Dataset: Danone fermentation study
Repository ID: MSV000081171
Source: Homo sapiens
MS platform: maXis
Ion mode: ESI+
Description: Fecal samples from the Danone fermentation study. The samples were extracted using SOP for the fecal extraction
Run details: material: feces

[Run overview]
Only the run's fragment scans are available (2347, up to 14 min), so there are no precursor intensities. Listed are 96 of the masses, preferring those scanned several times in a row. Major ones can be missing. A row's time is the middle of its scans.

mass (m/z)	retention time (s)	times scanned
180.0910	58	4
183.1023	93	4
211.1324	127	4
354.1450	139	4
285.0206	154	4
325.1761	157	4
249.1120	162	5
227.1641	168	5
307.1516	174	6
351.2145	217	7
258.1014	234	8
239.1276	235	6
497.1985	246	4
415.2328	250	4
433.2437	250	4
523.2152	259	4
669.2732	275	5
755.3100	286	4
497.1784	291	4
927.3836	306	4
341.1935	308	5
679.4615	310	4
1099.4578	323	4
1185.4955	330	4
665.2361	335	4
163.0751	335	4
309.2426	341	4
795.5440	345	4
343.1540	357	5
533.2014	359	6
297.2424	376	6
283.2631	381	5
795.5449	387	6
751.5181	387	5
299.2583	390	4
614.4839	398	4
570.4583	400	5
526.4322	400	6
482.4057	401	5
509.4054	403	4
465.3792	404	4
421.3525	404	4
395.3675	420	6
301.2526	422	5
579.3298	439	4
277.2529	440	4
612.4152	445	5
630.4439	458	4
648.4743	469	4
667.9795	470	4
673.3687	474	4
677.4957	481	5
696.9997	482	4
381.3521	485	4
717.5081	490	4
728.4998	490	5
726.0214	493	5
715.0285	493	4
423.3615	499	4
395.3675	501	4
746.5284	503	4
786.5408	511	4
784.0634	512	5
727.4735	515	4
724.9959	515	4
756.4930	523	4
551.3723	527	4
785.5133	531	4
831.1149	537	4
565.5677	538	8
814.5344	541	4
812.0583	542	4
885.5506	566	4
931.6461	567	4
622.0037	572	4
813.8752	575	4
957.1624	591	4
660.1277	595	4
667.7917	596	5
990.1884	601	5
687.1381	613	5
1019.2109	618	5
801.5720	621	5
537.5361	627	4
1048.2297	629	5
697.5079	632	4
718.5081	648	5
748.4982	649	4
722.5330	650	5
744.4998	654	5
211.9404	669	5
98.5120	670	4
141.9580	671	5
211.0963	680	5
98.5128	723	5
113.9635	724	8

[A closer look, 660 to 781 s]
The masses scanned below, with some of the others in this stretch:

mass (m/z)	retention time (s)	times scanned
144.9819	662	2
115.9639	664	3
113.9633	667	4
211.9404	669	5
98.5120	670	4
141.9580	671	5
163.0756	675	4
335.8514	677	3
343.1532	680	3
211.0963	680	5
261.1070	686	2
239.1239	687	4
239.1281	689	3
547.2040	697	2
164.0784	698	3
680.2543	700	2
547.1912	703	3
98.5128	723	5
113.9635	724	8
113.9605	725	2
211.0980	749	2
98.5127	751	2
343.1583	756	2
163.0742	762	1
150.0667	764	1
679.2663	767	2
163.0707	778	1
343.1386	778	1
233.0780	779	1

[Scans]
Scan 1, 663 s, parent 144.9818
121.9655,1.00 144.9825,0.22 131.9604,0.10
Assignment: Likely inorganic or metal-containing ion. Estimated probability 0.80.

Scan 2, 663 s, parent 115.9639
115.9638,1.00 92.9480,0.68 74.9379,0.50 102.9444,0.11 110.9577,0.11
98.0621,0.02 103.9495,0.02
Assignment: Likely inorganic or metal-containing ion. Estimated probability 0.80.

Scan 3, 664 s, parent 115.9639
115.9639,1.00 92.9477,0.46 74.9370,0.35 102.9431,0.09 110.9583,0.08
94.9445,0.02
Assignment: Likely inorganic or metal-containing ion. Estimated probability 0.80.

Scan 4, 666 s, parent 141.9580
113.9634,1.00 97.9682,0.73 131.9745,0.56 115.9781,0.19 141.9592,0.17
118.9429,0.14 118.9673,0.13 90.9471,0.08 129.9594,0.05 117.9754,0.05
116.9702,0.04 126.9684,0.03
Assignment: Likely inorganic or metal-containing ion. Estimated probability 0.80.

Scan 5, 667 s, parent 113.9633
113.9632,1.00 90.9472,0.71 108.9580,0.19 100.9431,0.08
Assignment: Likely inorganic or metal-containing ion. Estimated probability 0.80.

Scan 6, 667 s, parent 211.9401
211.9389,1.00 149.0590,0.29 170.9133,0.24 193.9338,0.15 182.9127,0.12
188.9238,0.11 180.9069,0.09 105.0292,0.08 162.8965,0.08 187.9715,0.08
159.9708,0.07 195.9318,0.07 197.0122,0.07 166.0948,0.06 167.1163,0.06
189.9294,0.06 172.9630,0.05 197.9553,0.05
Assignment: Likely inorganic or metal-containing ion. Estimated probability 0.65.

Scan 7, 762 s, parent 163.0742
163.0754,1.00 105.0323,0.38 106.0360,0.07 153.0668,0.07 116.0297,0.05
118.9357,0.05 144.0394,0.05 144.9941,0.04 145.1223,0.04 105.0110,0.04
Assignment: Composition C10H11O2+; not identified further. This scan alone may not settle the call.

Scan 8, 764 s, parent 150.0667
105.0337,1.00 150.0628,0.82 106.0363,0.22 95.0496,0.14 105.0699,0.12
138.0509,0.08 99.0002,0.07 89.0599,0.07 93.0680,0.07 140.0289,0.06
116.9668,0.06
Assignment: Composition C7H8N3O+; not identified further. This scan alone may not settle the call.

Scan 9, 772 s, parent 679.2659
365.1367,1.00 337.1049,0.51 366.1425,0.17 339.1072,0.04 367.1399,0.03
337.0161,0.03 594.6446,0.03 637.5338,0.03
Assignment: No annotation.

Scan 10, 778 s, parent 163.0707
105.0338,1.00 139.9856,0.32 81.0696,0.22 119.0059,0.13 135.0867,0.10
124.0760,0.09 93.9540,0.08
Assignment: By mass alone: 81.0696 C6H9+.

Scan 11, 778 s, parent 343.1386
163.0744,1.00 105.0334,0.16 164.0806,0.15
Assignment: Mass differences fit C6H12O6 to 163.0744. Best ion formula, uncertain: C16H23O8+. Another ion of the same compound would help confirm this. Estimated probability 0.68.

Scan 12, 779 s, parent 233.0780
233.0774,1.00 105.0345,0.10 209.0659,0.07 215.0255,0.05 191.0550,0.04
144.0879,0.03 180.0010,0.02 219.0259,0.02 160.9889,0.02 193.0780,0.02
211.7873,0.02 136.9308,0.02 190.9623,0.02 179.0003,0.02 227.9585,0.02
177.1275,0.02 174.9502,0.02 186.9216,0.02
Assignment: Best ion formula, uncertain: C11H14NaO4+. This scan alone may not settle the call.

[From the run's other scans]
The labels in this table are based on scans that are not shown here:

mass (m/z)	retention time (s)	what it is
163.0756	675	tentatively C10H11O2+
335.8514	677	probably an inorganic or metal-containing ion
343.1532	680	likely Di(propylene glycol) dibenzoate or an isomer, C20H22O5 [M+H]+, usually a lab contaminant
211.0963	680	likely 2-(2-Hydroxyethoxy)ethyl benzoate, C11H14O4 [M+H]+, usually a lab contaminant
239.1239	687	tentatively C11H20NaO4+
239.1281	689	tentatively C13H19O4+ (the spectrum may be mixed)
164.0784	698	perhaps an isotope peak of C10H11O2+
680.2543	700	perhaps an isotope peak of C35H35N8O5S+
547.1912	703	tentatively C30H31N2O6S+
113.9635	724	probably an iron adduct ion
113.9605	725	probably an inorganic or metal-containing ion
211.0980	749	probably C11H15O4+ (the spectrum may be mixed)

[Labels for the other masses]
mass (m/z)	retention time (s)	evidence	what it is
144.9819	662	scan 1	probably an inorganic or metal-containing ion
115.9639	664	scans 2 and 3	probably an inorganic or metal-containing ion
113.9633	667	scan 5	probably an inorganic or metal-containing ion
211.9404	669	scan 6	probably an inorganic or metal-containing ion
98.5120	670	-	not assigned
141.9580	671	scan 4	probably an inorganic or metal-containing ion
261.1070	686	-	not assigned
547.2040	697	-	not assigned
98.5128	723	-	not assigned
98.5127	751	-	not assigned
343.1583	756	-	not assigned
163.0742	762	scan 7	probably C10H11O2+
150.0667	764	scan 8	probably C7H8N3O+
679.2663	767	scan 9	not assigned
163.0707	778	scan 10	not assigned
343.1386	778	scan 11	tentatively C16H23O8+
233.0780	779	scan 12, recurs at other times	tentatively C11H14NaO4+ (perhaps background, or a peak's tail)